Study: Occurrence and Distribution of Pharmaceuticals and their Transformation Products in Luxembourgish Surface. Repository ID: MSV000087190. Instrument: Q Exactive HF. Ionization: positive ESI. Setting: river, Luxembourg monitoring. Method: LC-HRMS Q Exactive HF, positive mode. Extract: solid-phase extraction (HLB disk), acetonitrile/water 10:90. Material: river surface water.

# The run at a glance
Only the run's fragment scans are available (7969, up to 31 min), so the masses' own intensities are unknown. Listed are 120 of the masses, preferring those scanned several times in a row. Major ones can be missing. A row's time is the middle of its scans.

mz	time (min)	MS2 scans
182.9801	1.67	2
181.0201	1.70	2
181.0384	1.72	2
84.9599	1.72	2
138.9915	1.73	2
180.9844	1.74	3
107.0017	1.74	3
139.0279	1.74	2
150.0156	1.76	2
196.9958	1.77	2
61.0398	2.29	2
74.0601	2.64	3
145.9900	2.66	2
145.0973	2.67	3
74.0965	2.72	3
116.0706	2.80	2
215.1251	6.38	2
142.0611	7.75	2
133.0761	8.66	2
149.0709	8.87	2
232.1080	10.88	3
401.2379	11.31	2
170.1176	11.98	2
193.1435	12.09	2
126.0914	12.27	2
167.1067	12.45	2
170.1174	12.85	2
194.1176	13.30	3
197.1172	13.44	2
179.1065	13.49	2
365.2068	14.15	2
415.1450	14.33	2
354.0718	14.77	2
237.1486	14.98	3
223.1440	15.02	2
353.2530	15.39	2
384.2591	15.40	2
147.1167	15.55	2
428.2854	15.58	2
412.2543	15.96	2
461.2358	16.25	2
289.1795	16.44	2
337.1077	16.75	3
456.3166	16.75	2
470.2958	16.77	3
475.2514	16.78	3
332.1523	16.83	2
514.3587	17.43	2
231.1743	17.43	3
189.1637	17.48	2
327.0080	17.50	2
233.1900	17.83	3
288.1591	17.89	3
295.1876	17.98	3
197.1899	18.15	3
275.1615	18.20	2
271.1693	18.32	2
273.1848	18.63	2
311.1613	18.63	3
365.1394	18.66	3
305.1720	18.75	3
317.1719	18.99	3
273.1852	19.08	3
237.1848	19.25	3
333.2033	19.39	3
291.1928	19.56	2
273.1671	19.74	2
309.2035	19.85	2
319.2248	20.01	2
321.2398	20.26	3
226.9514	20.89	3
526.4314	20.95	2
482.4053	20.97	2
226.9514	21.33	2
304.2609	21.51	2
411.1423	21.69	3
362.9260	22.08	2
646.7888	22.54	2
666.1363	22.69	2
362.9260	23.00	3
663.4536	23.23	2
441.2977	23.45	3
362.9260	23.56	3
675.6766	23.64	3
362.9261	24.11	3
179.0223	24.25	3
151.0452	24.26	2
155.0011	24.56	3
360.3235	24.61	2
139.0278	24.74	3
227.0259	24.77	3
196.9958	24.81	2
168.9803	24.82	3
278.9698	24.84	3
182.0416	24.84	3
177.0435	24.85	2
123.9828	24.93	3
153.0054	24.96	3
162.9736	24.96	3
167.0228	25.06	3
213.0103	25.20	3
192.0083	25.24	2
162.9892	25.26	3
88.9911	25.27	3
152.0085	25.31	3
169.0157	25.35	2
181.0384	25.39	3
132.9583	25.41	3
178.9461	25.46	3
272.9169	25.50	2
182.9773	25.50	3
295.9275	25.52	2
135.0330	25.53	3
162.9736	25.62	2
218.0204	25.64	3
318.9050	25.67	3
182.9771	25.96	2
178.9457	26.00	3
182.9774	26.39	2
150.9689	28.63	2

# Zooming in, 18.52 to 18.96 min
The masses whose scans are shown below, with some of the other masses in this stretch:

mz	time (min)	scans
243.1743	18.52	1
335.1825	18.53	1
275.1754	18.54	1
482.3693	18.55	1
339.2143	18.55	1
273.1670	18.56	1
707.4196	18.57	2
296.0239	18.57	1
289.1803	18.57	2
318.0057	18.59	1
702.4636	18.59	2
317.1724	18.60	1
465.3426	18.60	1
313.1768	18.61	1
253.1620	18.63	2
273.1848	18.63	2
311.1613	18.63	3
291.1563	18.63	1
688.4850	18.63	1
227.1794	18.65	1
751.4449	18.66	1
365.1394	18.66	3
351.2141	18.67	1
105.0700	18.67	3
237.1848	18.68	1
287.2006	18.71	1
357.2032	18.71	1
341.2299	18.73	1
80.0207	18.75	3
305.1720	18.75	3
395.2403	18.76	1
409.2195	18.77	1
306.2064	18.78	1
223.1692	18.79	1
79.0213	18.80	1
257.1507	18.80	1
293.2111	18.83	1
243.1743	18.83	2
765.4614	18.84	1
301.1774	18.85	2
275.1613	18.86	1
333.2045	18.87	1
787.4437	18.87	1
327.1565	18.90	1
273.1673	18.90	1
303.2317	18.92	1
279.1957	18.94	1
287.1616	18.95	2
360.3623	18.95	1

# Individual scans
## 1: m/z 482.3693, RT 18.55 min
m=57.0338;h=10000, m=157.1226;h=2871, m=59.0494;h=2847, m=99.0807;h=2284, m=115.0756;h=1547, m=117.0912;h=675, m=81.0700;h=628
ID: C24H52NO8+; most likely C24H48O8 as [M+NH4]+. No structure assigned. Estimated probability 0.88. Likely class: Organooxygen compounds.
Possible structures for C24H48O8 [M+NH4]+ (probability):
  0.22 C=CCOCC(C)OCC(C)OCC(C)OCC(C)OCC(C)OCC(C)OCC(C)O (in silico)
  0.78 not listed
Peaks:
  57.0338 = C3H5O+
  59.0494 = C3H7O+
  81.0700 = C6H9+
  99.0807 = C6H11O+
  115.0756 = C6H11O2+
  117.0912 = C6H13O2+
  157.1226 = C9H17O2+

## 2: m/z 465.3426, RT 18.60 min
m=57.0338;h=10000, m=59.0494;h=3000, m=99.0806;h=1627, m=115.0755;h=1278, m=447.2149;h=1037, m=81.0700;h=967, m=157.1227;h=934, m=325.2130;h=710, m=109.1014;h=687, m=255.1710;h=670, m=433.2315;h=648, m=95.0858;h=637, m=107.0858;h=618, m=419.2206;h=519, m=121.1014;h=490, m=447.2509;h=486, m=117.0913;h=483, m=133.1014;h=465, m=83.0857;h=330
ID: Elutes with scan 1, and together they fit one molecule, C24H48O8, as [M+NH4]+ there and [M+H]+ here. That would make the ion C24H49O8+.
Possible structures (probability):
  0.16 C=CCOCC(C)OCC(C)OCC(C)OCC(C)OCC(C)OCC(C)OCC(C)O as [M+H]+ (in silico)
  0.10 PPG (8), CC(O)COC(C)COC(C)COC(C)COC(C)COC(C)COC(C)COC(C)CO as [M+H-H2O]+
  0.74 not listed
Peaks:
  57.0338 = C3H5O+
  59.0494 = C3H7O+
  81.0700 = C6H9+
  95.0858 = C7H11+
  99.0806 = C6H11O+
  107.0858 = C8H11+
  109.1014 = C8H13+
  115.0755 = C6H11O2+
  117.0913 = C6H13O2+
  121.1014 = C9H13+
  133.1014 = C10H13+
  157.1227 = C9H17O2+

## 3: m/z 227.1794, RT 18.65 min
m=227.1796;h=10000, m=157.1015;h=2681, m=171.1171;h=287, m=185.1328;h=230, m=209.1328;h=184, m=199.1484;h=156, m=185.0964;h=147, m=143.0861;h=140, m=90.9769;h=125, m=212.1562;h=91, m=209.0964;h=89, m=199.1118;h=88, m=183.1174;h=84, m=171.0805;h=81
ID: Composition C17H23+; not identified further. Estimated probability 0.98.
Peaks:
  143.0861 = C11H11+ loss of C6H12
  157.1015 = C12H13+ loss of C5H10
  171.1171 = C13H15+ loss of C4H8
  185.1328 = C14H17+ loss of C3H6
  199.1484 = C15H19+ loss of C2H4
  227.1796 = C17H23+ (precursor)

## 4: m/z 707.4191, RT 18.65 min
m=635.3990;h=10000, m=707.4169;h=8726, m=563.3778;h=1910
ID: C33H64NaO14+; most likely C33H64O14 as [M+Na]+. No structure assigned. Estimated probability 0.84. Likely class: Carboxylic acids and derivatives. This ion alone may not settle the call.

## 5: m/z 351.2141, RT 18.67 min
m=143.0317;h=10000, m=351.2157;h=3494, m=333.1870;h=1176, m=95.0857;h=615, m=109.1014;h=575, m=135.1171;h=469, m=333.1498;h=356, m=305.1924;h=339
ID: Tentative composition C18H32NaO5+. This ion alone may not settle the call. Estimated probability 0.61.
Peaks:
  95.0857 = C7H11+
  109.1014 = C8H13+
  135.1171 = C10H15+
  143.0317 = C4H8NaO4+
  351.2157 = C18H32NaO5+ (precursor)

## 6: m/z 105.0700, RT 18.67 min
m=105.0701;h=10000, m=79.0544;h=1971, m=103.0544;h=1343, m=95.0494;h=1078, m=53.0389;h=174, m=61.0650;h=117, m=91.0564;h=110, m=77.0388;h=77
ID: Composition C8H9+; not identified further.

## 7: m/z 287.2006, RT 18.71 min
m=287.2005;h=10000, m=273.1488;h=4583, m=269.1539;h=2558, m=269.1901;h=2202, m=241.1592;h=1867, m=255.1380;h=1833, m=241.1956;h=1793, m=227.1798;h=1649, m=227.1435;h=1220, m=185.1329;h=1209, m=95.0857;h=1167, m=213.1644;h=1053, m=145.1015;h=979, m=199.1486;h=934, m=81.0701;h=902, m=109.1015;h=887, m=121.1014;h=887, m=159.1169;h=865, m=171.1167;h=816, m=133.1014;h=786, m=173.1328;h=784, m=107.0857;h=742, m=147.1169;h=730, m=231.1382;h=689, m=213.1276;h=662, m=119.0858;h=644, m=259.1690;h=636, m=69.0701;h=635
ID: Composition C19H27O2+; not identified further. Estimated probability 0.99.
Peaks:
  69.0701 = C5H9+
  81.0701 = C6H9+
  95.0857 = C7H11+
  107.0857 = C8H11+
  109.1015 = C8H13+
  119.0858 = C9H11+
  121.1014 = C9H13+
  133.1014 = C10H13+
  145.1015 = C11H13+
  147.1169 = C11H15+
  159.1169 = C12H15+
  171.1167 = C13H15+
  173.1328 = C13H17+
  185.1329 = C14H17+
  199.1486 = C15H19+ loss of C4H8O2
  213.1276 = C15H17O+ loss of C4H10O
  213.1644 = C16H21+ loss of C3H6O2
  227.1435 = C16H19O+ loss of C3H8O
  227.1798 = C17H23+ loss of C2H4O2
  231.1382 = C15H19O2+ loss of C4H8
  241.1592 = C17H21O+ loss of C2H6O
  241.1956 = C18H25+ loss of CH2O2
  259.1690 = C17H23O2+ loss of C2H4
  269.1901 = C19H25O+ loss of H2O
  287.2005 = C19H27O2+ (precursor)

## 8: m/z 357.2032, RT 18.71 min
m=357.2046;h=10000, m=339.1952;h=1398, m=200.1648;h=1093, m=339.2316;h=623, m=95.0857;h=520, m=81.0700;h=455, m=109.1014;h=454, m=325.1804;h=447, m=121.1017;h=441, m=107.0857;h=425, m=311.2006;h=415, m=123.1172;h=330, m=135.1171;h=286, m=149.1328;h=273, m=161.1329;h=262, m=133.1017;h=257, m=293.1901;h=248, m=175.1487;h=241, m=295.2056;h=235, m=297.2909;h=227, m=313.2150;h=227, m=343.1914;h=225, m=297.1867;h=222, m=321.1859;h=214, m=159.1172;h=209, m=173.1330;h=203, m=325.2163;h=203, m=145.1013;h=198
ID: C20H30NaO4+; most likely C20H30O4 as [M+Na]+. No structure assigned. Estimated probability 0.82.
Peaks:
  81.0700 = C6H9+
  95.0857 = C7H11+
  107.0857 = C8H11+
  109.1014 = C8H13+
  121.1017 = C9H13+
  123.1172 = C9H15+
  133.1017 = C10H13+
  135.1171 = C10H15+
  145.1013 = C11H13+
  149.1328 = C11H17+
  159.1172 = C12H15+
  161.1329 = C12H17+
  173.1330 = C13H17+
  175.1487 = C13H19+
  313.2150 = C19H30NaO2+ loss of CO2
  357.2046 = C20H30NaO4+ (precursor)

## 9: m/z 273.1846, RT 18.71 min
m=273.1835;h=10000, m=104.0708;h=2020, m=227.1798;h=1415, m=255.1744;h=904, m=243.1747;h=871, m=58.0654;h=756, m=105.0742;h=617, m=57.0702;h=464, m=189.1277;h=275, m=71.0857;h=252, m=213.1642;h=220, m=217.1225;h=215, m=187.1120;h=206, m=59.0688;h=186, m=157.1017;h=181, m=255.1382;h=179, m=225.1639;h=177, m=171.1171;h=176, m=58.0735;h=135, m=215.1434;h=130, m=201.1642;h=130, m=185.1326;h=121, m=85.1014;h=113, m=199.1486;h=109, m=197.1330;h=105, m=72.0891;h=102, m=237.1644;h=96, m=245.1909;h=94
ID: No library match. Formula: undetermined. Losses from the precursor: H2O to 255.1744, CH2O to 243.1747, CH2O2 to 227.1798, C2H4O2 to 213.1642. Fragments with one fitting formula: 171.1171 C13H15+, 157.1017 C12H13+, 85.1014 C6H13+, 71.0857 C5H11+, 58.0654 C3H8N+, 57.0702 C4H9+.

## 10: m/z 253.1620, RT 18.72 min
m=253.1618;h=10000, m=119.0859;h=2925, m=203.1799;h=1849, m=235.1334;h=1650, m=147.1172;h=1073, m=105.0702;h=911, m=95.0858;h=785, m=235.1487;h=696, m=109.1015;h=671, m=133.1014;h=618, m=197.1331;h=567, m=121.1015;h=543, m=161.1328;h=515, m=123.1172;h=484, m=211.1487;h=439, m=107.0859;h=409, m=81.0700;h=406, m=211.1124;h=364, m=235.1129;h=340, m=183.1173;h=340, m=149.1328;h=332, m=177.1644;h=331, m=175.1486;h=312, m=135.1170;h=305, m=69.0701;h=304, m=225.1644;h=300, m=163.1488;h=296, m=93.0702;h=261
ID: Tentative composition C15H25OS+. A better scan would help confirm this. Estimated probability 0.71.
Peaks:
  69.0701 = C5H9+
  81.0700 = C6H9+
  93.0702 = C7H9+
  95.0858 = C7H11+
  105.0702 = C8H9+
  107.0859 = C8H11+
  109.1015 = C8H13+
  119.0859 = C9H11+
  121.1015 = C9H13+
  123.1172 = C9H15+
  133.1014 = C10H13+
  135.1170 = C10H15+
  147.1172 = C11H15+
  149.1328 = C11H17+
  161.1328 = C12H17+ loss of C3H8OS
  163.1488 = C12H19+ loss of C3H6OS
  175.1486 = C13H19+ loss of C2H6OS
  177.1644 = C13H21+ loss of C2H4OS
  203.1799 = C15H23+ loss of H2OS
  253.1618 = C15H25OS+ (precursor)

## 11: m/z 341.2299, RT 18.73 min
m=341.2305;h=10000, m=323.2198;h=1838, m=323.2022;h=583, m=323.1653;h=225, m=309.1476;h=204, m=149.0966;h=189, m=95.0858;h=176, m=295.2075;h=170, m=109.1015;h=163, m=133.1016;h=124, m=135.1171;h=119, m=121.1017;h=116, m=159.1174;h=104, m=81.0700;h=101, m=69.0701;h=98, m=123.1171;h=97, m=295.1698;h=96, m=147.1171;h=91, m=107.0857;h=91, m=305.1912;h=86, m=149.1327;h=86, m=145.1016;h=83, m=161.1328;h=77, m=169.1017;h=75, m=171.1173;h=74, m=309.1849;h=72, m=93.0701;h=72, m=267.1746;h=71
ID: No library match. Formula: undetermined. Losses from the precursor: H2O to 323.2198. Fragments with one fitting formula: 159.1174 C12H15+, 135.1171 C10H15+, 133.1016 C10H13+, 123.1171 C9H15+, 121.1017 C9H13+, 109.1015 C8H13+, 95.0858 C7H11+, 81.0700 C6H9+, 69.0701 C5H9+.

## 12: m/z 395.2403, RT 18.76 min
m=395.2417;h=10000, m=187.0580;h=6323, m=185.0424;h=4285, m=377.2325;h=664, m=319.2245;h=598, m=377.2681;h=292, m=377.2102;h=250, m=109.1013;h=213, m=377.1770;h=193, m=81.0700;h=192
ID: Tentative composition C20H36NaO6+. Estimated probability 0.66.
Peaks:
  185.0424 = C6H10NaO5+
  187.0580 = C6H12NaO5+
  319.2245 = C18H32NaO3+ loss of C2H4O3
  395.2417 = C20H36NaO6+ (precursor)

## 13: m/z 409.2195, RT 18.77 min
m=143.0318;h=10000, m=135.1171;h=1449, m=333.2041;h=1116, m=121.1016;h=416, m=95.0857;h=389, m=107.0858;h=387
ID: C20H34NaO7+; most likely C20H34O7 as [M+Na]+. No structure assigned. Estimated probability 0.82.
Peaks:
  121.1016 = C9H13+
  135.1171 = C10H15+
  143.0318 = C4H8NaO4+
  333.2041 = C18H30NaO4+ loss of C2H4O3

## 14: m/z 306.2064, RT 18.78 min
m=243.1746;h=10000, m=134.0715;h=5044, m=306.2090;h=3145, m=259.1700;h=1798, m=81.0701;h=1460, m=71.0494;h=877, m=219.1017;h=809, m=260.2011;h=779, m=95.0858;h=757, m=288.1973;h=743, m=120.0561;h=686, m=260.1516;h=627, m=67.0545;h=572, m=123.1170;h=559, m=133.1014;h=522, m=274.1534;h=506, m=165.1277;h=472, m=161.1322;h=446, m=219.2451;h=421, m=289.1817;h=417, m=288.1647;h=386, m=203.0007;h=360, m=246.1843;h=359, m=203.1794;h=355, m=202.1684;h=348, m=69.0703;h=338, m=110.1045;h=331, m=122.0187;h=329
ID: Composition C18H28NO3+; not identified further. Estimated probability 0.93.
Peaks:
  67.0545 = C5H7+
  71.0494 = C4H7O+
  81.0701 = C6H9+
  95.0858 = C7H11+
  123.1170 = C9H15+
  133.1014 = C10H13+
  161.1322 = C12H17+
  165.1277 = C11H17O+
  219.1017 = C13H15O3+ loss of C5H13N
  243.1746 = C17H23O+ loss of CH5NO2
  259.1700 = C17H23O2+ loss of CH5NO
  260.2011 = C17H26NO+ loss of CH2O2
  288.1973 = C18H26NO2+ loss of H2O
  306.2090 = C18H28NO3+ (precursor)

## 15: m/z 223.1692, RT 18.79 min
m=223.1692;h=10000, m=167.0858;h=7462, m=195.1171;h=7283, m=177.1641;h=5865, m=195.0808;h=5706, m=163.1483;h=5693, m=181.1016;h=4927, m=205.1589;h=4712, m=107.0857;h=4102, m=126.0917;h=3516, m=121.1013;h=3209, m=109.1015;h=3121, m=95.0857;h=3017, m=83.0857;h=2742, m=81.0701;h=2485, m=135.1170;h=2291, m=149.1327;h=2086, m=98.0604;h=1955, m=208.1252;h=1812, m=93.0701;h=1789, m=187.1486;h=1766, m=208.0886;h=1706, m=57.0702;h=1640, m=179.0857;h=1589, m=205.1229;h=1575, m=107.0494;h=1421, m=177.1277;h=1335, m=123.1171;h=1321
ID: C14H23O2+; most likely C14H22O2 as [M+H]+. No structure assigned. Estimated probability 0.87.
Peaks:
  57.0702 = C4H9+
  81.0701 = C6H9+
  83.0857 = C6H11+
  93.0701 = C7H9+
  95.0857 = C7H11+
  107.0494 = C7H7O+
  107.0857 = C8H11+
  109.1015 = C8H13+
  121.1013 = C9H13+
  123.1171 = C9H15+
  135.1170 = C10H15+ loss of C4H8O2
  149.1327 = C11H17+ loss of C3H6O2
  163.1483 = C12H19+ loss of C2H4O2
  177.1277 = C12H17O+ loss of C2H6O
  177.1641 = C13H21+ loss of CH2O2
  187.1486 = C14H19+ loss of 2 H2O
  205.1589 = C14H21O+ loss of H2O
  223.1692 = C14H23O2+ (precursor)

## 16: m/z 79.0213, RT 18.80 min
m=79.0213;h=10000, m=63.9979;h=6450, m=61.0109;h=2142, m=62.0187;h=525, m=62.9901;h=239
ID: Dimethyl sulfoxide, C[S+](C)[O-]; C2H6OS, [M+H]+. No standard was run. Estimated probability 0.90.
Possible structures for C2H6OS [M+H]+ (probability):
  0.90 Dimethyl sulfoxide, C[S+](C)[O-]
  0.10 not listed
Peaks:
  61.0109 = C2H5S+ loss of H2O
  79.0213 = C2H7OS+ (precursor)

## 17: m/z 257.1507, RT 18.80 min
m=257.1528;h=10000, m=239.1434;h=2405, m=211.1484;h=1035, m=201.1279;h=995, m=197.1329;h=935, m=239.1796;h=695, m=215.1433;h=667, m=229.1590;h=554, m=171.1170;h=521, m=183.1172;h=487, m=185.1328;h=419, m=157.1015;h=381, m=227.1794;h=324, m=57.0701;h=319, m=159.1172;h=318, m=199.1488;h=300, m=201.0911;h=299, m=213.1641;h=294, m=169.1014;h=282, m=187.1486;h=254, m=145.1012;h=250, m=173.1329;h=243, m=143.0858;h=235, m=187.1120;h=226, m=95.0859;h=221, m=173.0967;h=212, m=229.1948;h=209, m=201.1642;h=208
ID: C15H22NaO2+; most likely C15H22O2 as [M+Na]+. No structure assigned. This ion alone may not settle the call. Estimated probability 0.79.
Peaks:
  57.0701 = C4H9+
  95.0859 = C7H11+
  143.0858 = C11H11+
  145.1012 = C11H13+
  157.1015 = C12H13+
  159.1172 = C12H15+ loss of C3H7NaO2
  169.1014 = C13H13+
  171.1170 = C13H15+
  173.0967 = C12H13O+
  173.1329 = C13H17+ loss of C2H5NaO2
  183.1172 = C14H15+
  185.1328 = C14H17+
  187.1120 = C13H15O+
  187.1486 = C14H19+ loss of CH3NaO2
  197.1329 = C15H17+
  199.1488 = C15H19+
  201.1279 = C14H17O+
  215.1433 = C15H19O+
  257.1528 = C15H22NaO2+ (precursor)

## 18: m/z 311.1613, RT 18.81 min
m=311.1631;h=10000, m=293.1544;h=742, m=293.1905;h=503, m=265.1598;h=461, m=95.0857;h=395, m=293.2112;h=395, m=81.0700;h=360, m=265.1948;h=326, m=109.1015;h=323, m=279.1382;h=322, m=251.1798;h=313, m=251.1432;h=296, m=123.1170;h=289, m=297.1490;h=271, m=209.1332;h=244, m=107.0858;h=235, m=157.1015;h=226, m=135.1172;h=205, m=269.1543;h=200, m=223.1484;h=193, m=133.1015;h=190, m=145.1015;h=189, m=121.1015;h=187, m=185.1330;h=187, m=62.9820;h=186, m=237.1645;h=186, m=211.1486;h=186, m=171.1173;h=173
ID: Tentative composition C18H24NaO3+. This ion alone may not settle the call. Estimated probability 0.85.
Peaks:
  81.0700 = C6H9+
  95.0857 = C7H11+
  107.0858 = C8H11+
  109.1015 = C8H13+
  121.1015 = C9H13+
  123.1170 = C9H15+
  133.1015 = C10H13+
  135.1172 = C10H15+
  145.1015 = C11H13+
  157.1015 = C12H13+
  171.1173 = C13H15+
  185.1330 = C14H17+
  209.1332 = C16H17+
  211.1486 = C16H19+
  223.1484 = C17H19+
  237.1645 = C18H21+
  251.1432 = C18H19O+
  269.1543 = C18H21O2+
  311.1631 = C18H24NaO3+ (precursor)

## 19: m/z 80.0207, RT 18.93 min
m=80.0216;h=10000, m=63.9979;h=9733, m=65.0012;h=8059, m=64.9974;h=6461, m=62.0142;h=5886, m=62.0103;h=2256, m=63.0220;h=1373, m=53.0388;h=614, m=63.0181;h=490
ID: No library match. Formula: undetermined. Losses from the precursor: H2O to 62.0103.

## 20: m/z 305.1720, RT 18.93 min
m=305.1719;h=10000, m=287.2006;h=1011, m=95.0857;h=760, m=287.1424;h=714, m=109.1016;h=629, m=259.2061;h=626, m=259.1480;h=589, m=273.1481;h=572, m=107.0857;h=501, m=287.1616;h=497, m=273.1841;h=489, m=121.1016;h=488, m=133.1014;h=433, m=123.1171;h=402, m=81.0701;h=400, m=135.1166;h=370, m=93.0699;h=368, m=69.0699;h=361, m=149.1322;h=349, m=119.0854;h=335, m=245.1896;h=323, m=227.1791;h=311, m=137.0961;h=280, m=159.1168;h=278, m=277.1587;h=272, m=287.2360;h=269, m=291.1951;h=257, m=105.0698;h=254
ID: Tentative composition C16H26NaO4+. Estimated probability 0.59.
Peaks:
  69.0699 = C5H9+
  81.0701 = C6H9+
  93.0699 = C7H9+
  95.0857 = C7H11+
  105.0698 = C8H9+
  107.0857 = C8H11+
  109.1016 = C8H13+
  119.0854 = C9H11+
  121.1016 = C9H13+
  123.1171 = C9H15+
  133.1014 = C10H13+
  135.1166 = C10H15+
  137.0961 = C9H13O+
  149.1322 = C11H17+
  159.1168 = C12H15+
  287.1616 = C16H24NaO3+ loss of H2O
  305.1719 = C16H26NaO4+ (precursor)

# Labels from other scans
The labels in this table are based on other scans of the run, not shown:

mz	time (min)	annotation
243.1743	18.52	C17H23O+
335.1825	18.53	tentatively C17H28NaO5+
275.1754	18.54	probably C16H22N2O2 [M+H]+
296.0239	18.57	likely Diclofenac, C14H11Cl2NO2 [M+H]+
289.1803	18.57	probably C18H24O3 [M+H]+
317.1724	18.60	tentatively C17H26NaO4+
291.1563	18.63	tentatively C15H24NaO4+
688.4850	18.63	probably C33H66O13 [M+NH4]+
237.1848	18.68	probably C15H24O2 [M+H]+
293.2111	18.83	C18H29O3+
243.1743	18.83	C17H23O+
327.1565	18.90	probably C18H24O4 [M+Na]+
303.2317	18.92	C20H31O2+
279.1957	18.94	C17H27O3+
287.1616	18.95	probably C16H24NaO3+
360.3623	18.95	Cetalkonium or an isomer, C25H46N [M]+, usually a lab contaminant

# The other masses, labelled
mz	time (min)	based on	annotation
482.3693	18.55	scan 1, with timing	probably [M+NH4]+ of the molecule that gives 465.3426 (C24H48O8)
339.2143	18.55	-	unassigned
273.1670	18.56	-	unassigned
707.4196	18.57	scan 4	probably C33H64O14 [M+Na]+
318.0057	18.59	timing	probably [M+Na]+ of the molecule that gives 296.0239 (likely Diclofenac)
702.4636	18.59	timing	probably [M+NH4]+ of the molecule that gives 707.4196 (C33H64O14)
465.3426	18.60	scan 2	probably C24H48O8 [M+H]+
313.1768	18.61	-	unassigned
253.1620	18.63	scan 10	tentatively C15H25OS+
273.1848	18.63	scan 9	unassigned
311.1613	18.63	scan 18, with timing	probably [M+Na]+ of the molecule that gives 289.1803 (C18H24O3)
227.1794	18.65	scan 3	C17H23+
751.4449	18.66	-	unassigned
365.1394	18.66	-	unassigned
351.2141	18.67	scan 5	tentatively C18H32NaO5+
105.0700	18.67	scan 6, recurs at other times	probably C8H9+ (perhaps background, or a peak's tail)
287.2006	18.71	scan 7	C19H27O2+
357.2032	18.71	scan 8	probably C20H30O4 [M+Na]+
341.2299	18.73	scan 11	unassigned
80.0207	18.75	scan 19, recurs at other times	unassigned (perhaps background, or a peak's tail)
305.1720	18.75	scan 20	tentatively C16H26NaO4+
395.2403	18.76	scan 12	tentatively C20H36NaO6+
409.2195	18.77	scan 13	probably C20H34O7 [M+Na]+
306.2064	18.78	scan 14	C18H28NO3+
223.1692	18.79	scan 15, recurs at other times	probably C14H22O2 [M+H]+ (perhaps background, or a peak's tail)
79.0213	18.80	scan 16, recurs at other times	Dimethyl sulfoxide, C2H6OS [M+H]+, usually a lab contaminant (perhaps background, or a peak's tail)
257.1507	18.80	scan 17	probably C15H22O2 [M+Na]+
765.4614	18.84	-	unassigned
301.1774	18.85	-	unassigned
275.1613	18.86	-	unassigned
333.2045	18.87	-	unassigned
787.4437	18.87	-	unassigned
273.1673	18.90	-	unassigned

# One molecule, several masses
- At 18.57 min, 2 masses probably come from one molecule, C33H64O14: 707.4196 [M+Na]+ and 702.4636 [M+NH4]+.
- At 18.57 min, 2 masses probably come from one molecule, likely Diclofenac (C14H11Cl2NO2): 296.0239 [M+H]+ and 318.0057 [M+Na]+.
- At 18.57 min, 2 masses probably come from one molecule, C18H24O3: 289.1803 [M+H]+ and 311.1613 [M+Na]+.
- At 18.60 min, 2 masses probably come from one molecule, C24H48O8: 465.3426 [M+H]+ and 482.3693 [M+NH4]+.